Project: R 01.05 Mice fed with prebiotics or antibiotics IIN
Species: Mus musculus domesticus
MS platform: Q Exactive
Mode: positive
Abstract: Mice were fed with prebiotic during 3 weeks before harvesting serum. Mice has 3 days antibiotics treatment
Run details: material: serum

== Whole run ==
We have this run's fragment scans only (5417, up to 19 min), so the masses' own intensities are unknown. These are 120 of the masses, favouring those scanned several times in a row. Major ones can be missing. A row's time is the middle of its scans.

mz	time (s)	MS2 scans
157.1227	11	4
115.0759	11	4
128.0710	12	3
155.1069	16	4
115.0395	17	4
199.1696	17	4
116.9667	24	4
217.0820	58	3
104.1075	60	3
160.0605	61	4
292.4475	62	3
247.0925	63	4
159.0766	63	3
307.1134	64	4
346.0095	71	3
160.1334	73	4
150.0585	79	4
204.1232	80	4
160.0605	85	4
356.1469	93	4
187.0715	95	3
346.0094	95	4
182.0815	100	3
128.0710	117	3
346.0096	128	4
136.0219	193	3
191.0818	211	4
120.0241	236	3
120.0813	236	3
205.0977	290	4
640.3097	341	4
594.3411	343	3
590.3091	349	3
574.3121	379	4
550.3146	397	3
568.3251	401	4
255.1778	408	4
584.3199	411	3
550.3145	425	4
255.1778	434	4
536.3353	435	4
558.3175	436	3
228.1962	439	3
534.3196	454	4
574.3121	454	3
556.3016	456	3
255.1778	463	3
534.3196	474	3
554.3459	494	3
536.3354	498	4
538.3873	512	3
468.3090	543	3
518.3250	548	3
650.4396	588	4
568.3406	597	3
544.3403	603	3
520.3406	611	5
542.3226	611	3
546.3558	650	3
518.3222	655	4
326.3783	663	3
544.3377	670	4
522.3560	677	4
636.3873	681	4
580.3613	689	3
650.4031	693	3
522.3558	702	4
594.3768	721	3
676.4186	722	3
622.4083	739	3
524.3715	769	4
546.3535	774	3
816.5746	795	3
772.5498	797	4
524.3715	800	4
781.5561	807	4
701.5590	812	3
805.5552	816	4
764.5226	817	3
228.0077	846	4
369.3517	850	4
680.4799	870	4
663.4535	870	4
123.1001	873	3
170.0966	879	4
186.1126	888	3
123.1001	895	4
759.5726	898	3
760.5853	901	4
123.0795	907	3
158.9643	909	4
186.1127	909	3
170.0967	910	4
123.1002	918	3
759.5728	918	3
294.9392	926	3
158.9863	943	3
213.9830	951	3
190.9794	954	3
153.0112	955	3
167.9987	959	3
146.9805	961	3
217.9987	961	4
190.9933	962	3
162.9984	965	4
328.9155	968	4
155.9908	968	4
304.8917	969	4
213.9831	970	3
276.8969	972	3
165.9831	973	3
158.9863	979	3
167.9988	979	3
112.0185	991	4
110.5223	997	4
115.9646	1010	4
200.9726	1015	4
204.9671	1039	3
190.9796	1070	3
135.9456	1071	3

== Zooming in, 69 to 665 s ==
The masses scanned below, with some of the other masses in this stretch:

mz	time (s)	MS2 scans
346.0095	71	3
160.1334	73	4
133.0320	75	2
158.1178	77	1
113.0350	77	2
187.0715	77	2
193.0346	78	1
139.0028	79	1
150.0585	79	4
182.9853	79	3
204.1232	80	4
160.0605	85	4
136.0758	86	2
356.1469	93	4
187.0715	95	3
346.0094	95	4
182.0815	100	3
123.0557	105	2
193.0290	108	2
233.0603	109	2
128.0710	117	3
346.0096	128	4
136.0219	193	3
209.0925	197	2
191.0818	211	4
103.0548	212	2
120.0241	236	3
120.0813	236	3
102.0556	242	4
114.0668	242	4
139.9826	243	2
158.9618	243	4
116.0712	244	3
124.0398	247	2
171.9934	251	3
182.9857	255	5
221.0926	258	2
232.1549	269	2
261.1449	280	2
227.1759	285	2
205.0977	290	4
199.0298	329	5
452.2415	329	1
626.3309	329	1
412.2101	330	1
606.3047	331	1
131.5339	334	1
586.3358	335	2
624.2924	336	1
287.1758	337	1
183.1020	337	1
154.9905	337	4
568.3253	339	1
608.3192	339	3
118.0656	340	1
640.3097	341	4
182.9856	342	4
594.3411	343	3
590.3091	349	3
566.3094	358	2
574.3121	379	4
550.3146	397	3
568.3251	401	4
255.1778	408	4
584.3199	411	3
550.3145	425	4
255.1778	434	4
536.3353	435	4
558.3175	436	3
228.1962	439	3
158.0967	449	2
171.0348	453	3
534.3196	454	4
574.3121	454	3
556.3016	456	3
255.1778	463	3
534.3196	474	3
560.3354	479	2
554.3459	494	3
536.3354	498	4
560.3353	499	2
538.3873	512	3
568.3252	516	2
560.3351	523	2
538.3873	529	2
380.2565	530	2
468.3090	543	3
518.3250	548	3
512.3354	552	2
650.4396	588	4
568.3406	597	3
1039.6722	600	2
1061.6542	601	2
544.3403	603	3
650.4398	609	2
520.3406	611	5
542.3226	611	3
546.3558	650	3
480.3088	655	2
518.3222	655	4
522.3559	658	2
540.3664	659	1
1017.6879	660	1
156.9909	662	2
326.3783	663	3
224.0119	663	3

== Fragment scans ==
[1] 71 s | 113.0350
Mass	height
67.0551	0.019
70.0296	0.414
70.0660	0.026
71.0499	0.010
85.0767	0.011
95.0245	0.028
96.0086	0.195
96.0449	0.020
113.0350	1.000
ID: Likely Uracil, O=c1cc[nH]c(=O)[nH]1 (C4H4N2O2, [M+H]+). Class: Diazines.
Assigned peaks: 70.0296: C3H4NO+ (HNCO lost); 95.0245: C4H3N2O+ (H2O lost); 96.0086: C4H2NO2+ (NH3 lost); 113.0350: C4H5N2O2+ (precursor)
Candidates for C4H4N2O2 [M+H]+, with the chance of each: Uracil, O=c1cc[nH]c(=O)[nH]1 78%; something else 22%

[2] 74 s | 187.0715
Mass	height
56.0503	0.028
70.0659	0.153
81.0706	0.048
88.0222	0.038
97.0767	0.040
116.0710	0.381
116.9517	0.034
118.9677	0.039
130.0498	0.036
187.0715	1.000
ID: Ion C7H11N2O4+, likely [M+H]+ of C7H10N2O4; structure open. Class: Carboxylic acids and derivatives. A better scan would help confirm this.
Assigned peaks: 56.0503: C3H6N+; 70.0659: C4H8N+; 81.0706: C6H9+; 97.0767: C5H9N2+ (C2H2O4 lost); 116.0710: C5H10NO2+ (C2HNO2 lost); 130.0498: C5H8NO3+ (C2H3NO lost); 187.0715: C7H11N2O4+ (precursor)
Candidates for C7H10N2O4 [M+H]+, with the chance of each: 2-(4-methyl-2,3-dioxopiperazin-1-yl)acetic acid, CN1CCN(CC(=O)O)C(=O)C1=O 19%; 2-(4-methyl-2,5-dioxopiperazin-1-yl)acetic acid, CN1CC(=O)N(CC(=O)O)CC1=O 4%; something else 77%

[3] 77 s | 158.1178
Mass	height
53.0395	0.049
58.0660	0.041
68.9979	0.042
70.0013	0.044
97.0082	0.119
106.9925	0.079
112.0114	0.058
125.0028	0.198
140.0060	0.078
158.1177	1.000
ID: Tentative composition C8H16NO2+. A better scan would help confirm this.

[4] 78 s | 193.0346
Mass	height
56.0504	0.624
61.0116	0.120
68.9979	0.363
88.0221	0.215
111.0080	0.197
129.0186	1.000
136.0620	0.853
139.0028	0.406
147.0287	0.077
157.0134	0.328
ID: Likely Citric acid, O=C(O)CC(O)(CC(=O)O)C(=O)O (C6H8O7, [M+H]+). Class: Carboxylic acids and derivatives.
Assigned peaks: 68.9979: C3HO2+; 111.0080: C5H3O3+; 129.0186: C5H5O4+ (CH2O2 + H2O lost); 147.0287: C5H7O5+ (CH2O2 lost); 157.0134: C6H5O5+ (2 H2O lost)
Candidates for C6H8O7 [M+H]+, with the chance of each: Citric acid, O=C(O)CC(O)(CC(=O)O)C(=O)O 72%; 2-[(3R)-3,5,5-trihydroxy-2-oxooxolan-3-yl]acetic acid, O=C(O)CC1(O)CC(O)(O)OC1=O 9%; 2-(dioxiran-3-ylmethyl)-2-hydroxybutanedioic acid, O=C(O)CC(O)(CC1OO1)C(=O)O 9%; something else 10%

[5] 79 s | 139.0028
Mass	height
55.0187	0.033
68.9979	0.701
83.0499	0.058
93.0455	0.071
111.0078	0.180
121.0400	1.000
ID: Tentative composition C6H3O4+. May be an in-source fragment.

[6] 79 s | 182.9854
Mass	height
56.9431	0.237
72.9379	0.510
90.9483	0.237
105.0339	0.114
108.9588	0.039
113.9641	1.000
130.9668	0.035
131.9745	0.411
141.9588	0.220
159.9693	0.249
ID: Reads as inorganic or metal-containing ion. A better scan would help confirm this.

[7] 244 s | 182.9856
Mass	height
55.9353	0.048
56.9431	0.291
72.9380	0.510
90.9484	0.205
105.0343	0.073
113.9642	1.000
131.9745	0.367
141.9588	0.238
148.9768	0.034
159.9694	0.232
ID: Reads as inorganic or metal-containing ion.

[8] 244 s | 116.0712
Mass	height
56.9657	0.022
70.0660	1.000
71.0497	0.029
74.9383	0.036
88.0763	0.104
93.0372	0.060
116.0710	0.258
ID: Likely Proline, O=C(O)C1CCCN1 (C5H9NO2, [M+H]+).
Assigned peaks: 70.0660: C4H8N+ pyrrolinium (proline/pyrrolidine immonium); 88.0763: C4H10NO+ (CO lost); 116.0710: C5H10NO2+ (precursor)
Candidates for C5H9NO2 [M+H]+, with the chance of each: Proline, O=C(O)C1CCCN1 72%; something else 28%

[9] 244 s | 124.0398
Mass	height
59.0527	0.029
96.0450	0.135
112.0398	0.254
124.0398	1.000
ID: Ion formula C6H6NO2+; adduct and structure open. A better scan would help confirm this.
Assigned peaks: 96.0450: C5H6NO+ (CO lost); 124.0398: C6H6NO2+ (precursor)
Candidates for C6H5NO2 [M+H]+, with the chance of each: 5-hydroxypyridine-2-carbaldehyde, O=Cc1ccc(O)cn1 8%; 3-hydroxypyridine-2-carbaldehyde, O=Cc1ncccc1O 3%; 4-oxo-1H-pyridine-2-carbaldehyde, O=Cc1cc(=O)cc[nH]1 3%; [1,3]dioxolo[4,5-b]pyridine, c1cnc2c(c1)OCO2 3%; something else 83%

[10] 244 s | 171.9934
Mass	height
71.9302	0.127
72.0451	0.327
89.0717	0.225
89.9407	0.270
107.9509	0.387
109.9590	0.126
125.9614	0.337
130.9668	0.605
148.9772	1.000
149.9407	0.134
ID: Reads as inorganic or metal-containing ion.

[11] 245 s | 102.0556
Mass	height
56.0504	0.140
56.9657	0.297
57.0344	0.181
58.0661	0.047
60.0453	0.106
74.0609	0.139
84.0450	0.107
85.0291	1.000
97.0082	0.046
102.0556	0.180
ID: Ion C4H8NO2+, likely [M+H]+ of C4H7NO2; structure open.
Assigned peaks: 56.0504: C3H6N+ (CH2O2 lost); 57.0344: C3H5O+ (CH3NO lost); 58.0661: C3H8N+ (CO2 lost); 60.0453: C2H6NO+ (C2H2O lost); 74.0609: C3H8NO+ (CO lost); 84.0450: C4H6NO+ (H2O lost); 85.0291: C4H5O2+ (NH3 lost); 102.0556: C4H8NO2+ (precursor)
Candidates for C4H7NO2 [M+H]+, with the chance of each: Acetoacetamide, CC(=O)CC(N)=O 27%; something else 73%

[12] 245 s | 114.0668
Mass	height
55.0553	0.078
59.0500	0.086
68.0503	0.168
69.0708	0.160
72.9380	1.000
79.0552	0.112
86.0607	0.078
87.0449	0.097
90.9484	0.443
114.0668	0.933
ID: Tentative composition C4H8N3O+.

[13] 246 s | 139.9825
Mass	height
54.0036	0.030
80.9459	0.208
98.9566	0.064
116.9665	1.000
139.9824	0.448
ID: Reads as inorganic or metal-containing ion.

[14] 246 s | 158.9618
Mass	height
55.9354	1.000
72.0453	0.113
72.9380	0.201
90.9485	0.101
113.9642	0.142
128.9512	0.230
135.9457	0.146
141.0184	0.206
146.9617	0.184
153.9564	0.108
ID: Reads as salt cluster ion.

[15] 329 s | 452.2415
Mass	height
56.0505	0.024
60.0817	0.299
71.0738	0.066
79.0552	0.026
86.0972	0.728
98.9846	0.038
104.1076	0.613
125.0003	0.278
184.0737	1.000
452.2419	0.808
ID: Tentative composition C20H39NO8P+. Class: Glycerophospholipids.
Assigned peaks: 60.0817: C3H10N+; 86.0972: C5H12N+; 104.1076: C5H14NO+; 125.0003: C2H6O4P+; 184.0737: C5H15NO4P+; 452.2419: C20H39NO8P+ (precursor)

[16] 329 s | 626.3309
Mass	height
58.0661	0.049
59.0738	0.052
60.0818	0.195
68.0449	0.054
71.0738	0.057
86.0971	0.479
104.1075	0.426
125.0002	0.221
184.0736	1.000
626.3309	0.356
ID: Small ions: 104.1075 C5H14NO+, 86.0971 C5H12N+. Often a marker: 104.1075 (choline); isomers are possible. Tentative formulas, best first: C28H53NO12P+ 0.36; C33H49NNaO9+ 0.26. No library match.

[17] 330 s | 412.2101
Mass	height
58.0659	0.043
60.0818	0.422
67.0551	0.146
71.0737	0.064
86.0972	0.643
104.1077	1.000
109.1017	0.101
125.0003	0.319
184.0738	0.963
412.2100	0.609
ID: A weak lead: LPC 9:1;O, C17H34NO8P, [M+H]+.
Assigned peaks: 58.0659: C3H8N+; 60.0818: C3H10N+; 67.0551: C5H7+; 86.0972: C5H12N+; 104.1077: C5H14NO+; 109.1017: C8H13+; 125.0003: C2H6O4P+; 184.0738: C5H15NO4P+; 412.2100: C17H35NO8P+ (precursor)

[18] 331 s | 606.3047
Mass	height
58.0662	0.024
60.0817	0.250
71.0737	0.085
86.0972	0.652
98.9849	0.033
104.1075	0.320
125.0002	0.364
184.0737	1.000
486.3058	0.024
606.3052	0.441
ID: Tentative composition C28H49NO11P+.
Assigned peaks: 60.0817: C3H10N+; 86.0972: C5H12N+; 104.1075: C5H14NO+; 125.0002: C2H6O4P+; 184.0737: C5H15NO4P+; 606.3052: C28H49NO11P+ (precursor)

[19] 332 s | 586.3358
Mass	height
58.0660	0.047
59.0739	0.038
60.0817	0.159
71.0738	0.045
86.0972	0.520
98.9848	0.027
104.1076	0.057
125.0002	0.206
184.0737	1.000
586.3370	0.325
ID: Tentative composition C26H53NO11P+. Another ion of the same compound would help confirm this.
Assigned peaks: 58.0660: C3H8N+; 60.0817: C3H10N+; 86.0972: C5H12N+; 104.1076: C5H14NO+; 125.0002: C2H6O4P+; 184.0737: C5H15NO4P+; 586.3370: C26H53NO11P+ (precursor)

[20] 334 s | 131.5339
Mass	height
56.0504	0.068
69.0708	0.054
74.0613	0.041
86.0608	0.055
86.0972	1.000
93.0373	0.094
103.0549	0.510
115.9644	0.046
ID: No formula scored well. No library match.

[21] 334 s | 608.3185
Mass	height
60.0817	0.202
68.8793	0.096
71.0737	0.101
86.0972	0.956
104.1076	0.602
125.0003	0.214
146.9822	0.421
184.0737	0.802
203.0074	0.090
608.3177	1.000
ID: Small ions: 104.1076 C5H14NO+, 86.0972 C5H12N+, 60.0817 C3H10N+. Often a marker: 104.1076 (choline); isomers are possible. No formula scored well. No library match.

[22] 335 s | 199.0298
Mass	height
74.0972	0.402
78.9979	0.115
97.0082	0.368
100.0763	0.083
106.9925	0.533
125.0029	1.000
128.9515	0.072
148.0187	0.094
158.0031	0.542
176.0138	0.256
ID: No formula scored well. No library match.

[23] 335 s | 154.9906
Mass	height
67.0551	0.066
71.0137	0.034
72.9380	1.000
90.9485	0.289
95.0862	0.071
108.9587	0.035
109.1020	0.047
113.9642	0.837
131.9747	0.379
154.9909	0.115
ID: Reads as inorganic or metal-containing ion.

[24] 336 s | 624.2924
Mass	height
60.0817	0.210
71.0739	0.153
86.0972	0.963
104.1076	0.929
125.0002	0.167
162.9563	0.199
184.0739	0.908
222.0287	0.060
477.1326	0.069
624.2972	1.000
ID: Small ions: 104.1076 C5H14NO+, 86.0972 C5H12N+. Often a marker: 104.1076 (choline); isomers are possible. No formula scored well. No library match.

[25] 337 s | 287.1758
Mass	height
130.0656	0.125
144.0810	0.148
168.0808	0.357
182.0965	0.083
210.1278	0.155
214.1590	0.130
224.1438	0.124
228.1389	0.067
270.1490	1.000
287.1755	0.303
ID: Ion formula C17H23N2O2+; adduct and structure open.

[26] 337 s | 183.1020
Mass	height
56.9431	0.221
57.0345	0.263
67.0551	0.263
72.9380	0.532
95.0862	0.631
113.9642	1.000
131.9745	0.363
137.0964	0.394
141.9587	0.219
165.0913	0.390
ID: Tentative composition C10H15O3+.

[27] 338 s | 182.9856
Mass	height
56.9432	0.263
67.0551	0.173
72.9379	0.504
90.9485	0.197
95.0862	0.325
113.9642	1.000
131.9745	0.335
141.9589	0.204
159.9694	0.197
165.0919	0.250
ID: Reads as inorganic or metal-containing ion. A better scan would help confirm this.

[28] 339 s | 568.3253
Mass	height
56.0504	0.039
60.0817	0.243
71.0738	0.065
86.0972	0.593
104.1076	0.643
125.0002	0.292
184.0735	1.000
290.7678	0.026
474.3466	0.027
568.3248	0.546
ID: A weak lead: PC 18:1;O2, C26H50NO10P, [M+H]+.
Assigned peaks: 60.0817: C3H10N+; 86.0972: C5H12N+; 104.1076: C5H14NO+; 125.0002: C2H6O4P+; 184.0735: C5H15NO4P+; 568.3248: C26H51NO10P+ (precursor)

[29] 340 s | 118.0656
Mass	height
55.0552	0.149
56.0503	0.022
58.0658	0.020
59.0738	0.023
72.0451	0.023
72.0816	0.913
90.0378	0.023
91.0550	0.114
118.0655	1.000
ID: Ion formula C8H8N+; adduct and structure open.

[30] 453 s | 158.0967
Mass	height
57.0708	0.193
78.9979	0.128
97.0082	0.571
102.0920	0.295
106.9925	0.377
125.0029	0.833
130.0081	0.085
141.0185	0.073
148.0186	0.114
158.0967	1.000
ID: Tentative composition C11H12N+. May be an in-source fragment. Some main peaks are unassigned, so the spectrum may be mixed.

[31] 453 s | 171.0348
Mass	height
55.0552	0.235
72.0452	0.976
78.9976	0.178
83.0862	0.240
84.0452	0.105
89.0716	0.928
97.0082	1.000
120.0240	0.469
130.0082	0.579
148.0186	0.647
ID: Small ions: 84.0452 C4H6NO+. No formula scored well. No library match.

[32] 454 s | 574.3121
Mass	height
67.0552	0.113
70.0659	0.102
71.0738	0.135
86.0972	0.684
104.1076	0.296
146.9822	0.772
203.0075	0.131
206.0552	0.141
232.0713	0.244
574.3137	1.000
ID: Ion C26H50NNaO9P+, likely [M+Na]+ of C26H50NO9P; structure open.
Assigned peaks: 67.0552: C5H7+; 70.0659: C4H8N+; 86.0972: C5H12N+; 104.1076: C5H14NO+; 146.9822: C2H5NaO4P+; 232.0713: C7H16NNaO4P+; 574.3137: C26H50NNaO9P+ (precursor)

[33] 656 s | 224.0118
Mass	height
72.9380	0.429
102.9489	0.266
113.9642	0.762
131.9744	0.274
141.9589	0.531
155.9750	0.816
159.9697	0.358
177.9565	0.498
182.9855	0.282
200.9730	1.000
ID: Reads as inorganic or metal-containing ion.

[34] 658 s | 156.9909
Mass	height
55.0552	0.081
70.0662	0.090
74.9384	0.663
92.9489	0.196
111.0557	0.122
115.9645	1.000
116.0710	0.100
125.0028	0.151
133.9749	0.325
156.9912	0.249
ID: Reads as inorganic or metal-containing ion.

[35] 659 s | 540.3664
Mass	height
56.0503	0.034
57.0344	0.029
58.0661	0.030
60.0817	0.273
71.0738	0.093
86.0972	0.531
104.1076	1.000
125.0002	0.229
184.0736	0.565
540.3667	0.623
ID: Ion C26H55NO8P+, likely [M+H]+ of C26H54NO8P; structure open. Class: Glycerophospholipids.
Assigned peaks: 60.0817: C3H10N+; 86.0972: C5H12N+; 104.1076: C5H14NO+; 125.0002: C2H6O4P+; 184.0736: C5H15NO4P+; 540.3667: C26H55NO8P+ (precursor)

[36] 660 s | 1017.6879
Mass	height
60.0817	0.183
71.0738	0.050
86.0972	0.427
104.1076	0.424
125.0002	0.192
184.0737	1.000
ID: Small ions: 104.1076 C5H14NO+, 86.0972 C5H12N+, 60.0817 C3H10N+. Often a marker: 104.1076 (choline); isomers are possible. No formula scored well. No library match.

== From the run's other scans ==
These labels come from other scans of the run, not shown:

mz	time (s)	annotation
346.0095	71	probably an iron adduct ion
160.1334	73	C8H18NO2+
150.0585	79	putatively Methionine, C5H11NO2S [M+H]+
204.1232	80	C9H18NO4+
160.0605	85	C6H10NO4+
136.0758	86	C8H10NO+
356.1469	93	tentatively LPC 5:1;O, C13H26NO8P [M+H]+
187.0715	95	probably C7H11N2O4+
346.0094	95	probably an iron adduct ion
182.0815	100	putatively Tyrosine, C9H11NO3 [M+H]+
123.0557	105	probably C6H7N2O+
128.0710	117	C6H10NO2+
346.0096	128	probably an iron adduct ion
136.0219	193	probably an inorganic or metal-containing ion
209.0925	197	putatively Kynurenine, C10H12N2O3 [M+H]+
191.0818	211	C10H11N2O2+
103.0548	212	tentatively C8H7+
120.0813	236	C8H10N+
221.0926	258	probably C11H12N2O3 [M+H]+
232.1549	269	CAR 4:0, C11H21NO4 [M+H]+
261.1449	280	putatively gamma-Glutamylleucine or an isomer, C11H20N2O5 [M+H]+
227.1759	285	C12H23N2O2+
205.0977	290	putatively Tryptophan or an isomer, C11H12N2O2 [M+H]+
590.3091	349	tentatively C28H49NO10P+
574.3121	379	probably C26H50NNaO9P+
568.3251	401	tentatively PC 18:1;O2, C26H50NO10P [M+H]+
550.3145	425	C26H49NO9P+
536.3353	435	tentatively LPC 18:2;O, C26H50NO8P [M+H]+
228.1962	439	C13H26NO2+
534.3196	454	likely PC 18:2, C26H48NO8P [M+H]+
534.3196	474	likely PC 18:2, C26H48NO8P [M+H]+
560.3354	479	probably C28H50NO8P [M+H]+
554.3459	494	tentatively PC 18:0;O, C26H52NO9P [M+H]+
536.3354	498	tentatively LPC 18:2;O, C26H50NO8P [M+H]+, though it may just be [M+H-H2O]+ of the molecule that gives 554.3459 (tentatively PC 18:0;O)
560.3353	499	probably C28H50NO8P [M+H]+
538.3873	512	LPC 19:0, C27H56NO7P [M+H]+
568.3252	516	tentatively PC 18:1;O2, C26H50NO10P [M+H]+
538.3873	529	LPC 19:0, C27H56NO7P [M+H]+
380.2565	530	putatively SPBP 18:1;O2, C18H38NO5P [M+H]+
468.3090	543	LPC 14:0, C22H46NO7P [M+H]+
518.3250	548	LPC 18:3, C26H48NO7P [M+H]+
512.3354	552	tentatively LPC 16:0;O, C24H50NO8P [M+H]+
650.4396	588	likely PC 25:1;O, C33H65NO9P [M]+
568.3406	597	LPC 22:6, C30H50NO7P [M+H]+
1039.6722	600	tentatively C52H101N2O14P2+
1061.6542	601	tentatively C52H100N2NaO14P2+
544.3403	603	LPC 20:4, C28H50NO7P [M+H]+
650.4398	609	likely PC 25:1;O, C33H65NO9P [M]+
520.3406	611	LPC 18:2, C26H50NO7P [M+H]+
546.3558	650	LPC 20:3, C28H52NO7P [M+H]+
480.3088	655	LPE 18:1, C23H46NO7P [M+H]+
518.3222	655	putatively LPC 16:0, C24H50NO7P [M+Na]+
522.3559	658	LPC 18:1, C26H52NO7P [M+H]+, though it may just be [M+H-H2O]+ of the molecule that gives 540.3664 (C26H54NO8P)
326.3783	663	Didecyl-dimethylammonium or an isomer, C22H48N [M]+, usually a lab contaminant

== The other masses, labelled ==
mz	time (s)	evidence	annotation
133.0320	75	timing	probably [M+H-NH3]+ of the molecule that gives 150.0585 (putatively Methionine)
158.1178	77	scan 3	tentatively C8H16NO2+
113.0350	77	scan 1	likely Uracil, C4H4N2O2 [M+H]+
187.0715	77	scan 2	probably C7H10N2O4 [M+H]+
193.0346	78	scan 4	likely Citric acid, C6H8O7 [M+H]+
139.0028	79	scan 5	tentatively C6H3O4+
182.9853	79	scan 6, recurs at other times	probably an inorganic or metal-containing ion (perhaps background, or a peak's tail)
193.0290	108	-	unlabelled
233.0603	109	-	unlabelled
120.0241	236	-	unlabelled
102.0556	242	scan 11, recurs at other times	probably C4H7NO2 [M+H]+ (perhaps background, or a peak's tail)
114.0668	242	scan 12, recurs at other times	tentatively C4H8N3O+ (perhaps background, or a peak's tail)
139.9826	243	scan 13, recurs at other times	probably an inorganic or metal-containing ion (perhaps background, or a peak's tail)
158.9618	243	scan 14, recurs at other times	probably a salt cluster ion (perhaps background, or a peak's tail)
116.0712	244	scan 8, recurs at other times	likely Proline, C5H9NO2 [M+H]+ (perhaps background, or a peak's tail)
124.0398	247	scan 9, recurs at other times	probably C6H6NO2+ (perhaps background, or a peak's tail)
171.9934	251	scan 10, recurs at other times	probably an inorganic or metal-containing ion (perhaps background, or a peak's tail)
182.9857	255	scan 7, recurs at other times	probably an inorganic or metal-containing ion (perhaps background, or a peak's tail)
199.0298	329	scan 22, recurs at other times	unlabelled (perhaps background, or a peak's tail)
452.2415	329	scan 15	tentatively C20H39NO8P+
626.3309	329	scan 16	unlabelled
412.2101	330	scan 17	tentatively LPC 9:1;O, C17H34NO8P [M+H]+
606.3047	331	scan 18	tentatively C28H49NO11P+
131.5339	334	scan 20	unlabelled
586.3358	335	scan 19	tentatively C26H53NO11P+
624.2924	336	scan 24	unlabelled
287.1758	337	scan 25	probably C17H23N2O2+
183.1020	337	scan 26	tentatively C10H15O3+
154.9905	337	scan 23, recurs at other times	probably an inorganic or metal-containing ion (perhaps background, or a peak's tail)
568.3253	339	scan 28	tentatively PC 18:1;O2, C26H50NO10P [M+H]+
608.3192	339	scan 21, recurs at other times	unlabelled (perhaps background, or a peak's tail)
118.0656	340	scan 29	probably C8H8N+
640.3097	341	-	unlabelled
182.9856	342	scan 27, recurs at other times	probably an inorganic or metal-containing ion (perhaps background, or a peak's tail)
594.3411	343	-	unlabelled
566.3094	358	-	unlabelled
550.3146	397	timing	probably [M+H-H2O]+ of the molecule that gives 568.3251 (tentatively PC 18:1;O2)
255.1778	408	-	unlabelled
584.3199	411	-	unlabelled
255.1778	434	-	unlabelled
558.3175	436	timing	probably [M+Na]+ of the molecule that gives 536.3353 (tentatively LPC 18:2;O)
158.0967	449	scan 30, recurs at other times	tentatively C11H12N+ (the spectrum may be mixed) (perhaps background, or a peak's tail)
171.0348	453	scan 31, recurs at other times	unlabelled (perhaps background, or a peak's tail)
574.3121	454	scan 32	probably C26H50NO9P [M+Na]+
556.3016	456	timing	probably [M+Na]+ of the molecule that gives 534.3196 (likely PC 18:2)
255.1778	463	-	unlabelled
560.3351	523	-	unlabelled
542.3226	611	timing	probably [M+Na]+ of the molecule that gives 520.3406 (LPC 18:2)
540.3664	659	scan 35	probably C26H54NO8P [M+H]+
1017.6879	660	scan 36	unlabelled
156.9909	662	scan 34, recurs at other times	probably an inorganic or metal-containing ion (perhaps background, or a peak's tail)
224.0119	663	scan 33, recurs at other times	probably an inorganic or metal-containing ion (perhaps background, or a peak's tail)

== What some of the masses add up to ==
- At 79 s, 2 masses probably come from one molecule, putatively Methionine (C5H11NO2S): 150.0585 [M+H]+ and 133.0320 [M+H-NH3]+.
- At 401 s, 2 masses probably come from one molecule, tentatively PC 18:1;O2 (C26H50NO10P): 568.3251 [M+H]+ and 550.3146 [M+H-H2O]+.
- At 435 s, 2 masses probably come from one molecule, tentatively LPC 18:2;O (C26H50NO8P): 536.3353 [M+H]+ and 558.3175 [M+Na]+.
- At 454 s, 2 masses probably come from one molecule, likely PC 18:2 (C26H48NO8P): 534.3196 [M+H]+ and 556.3016 [M+Na]+.
- At 611 s, 2 masses probably come from one molecule, LPC 18:2 (C26H50NO7P): 520.3406 [M+H]+ and 542.3226 [M+Na]+.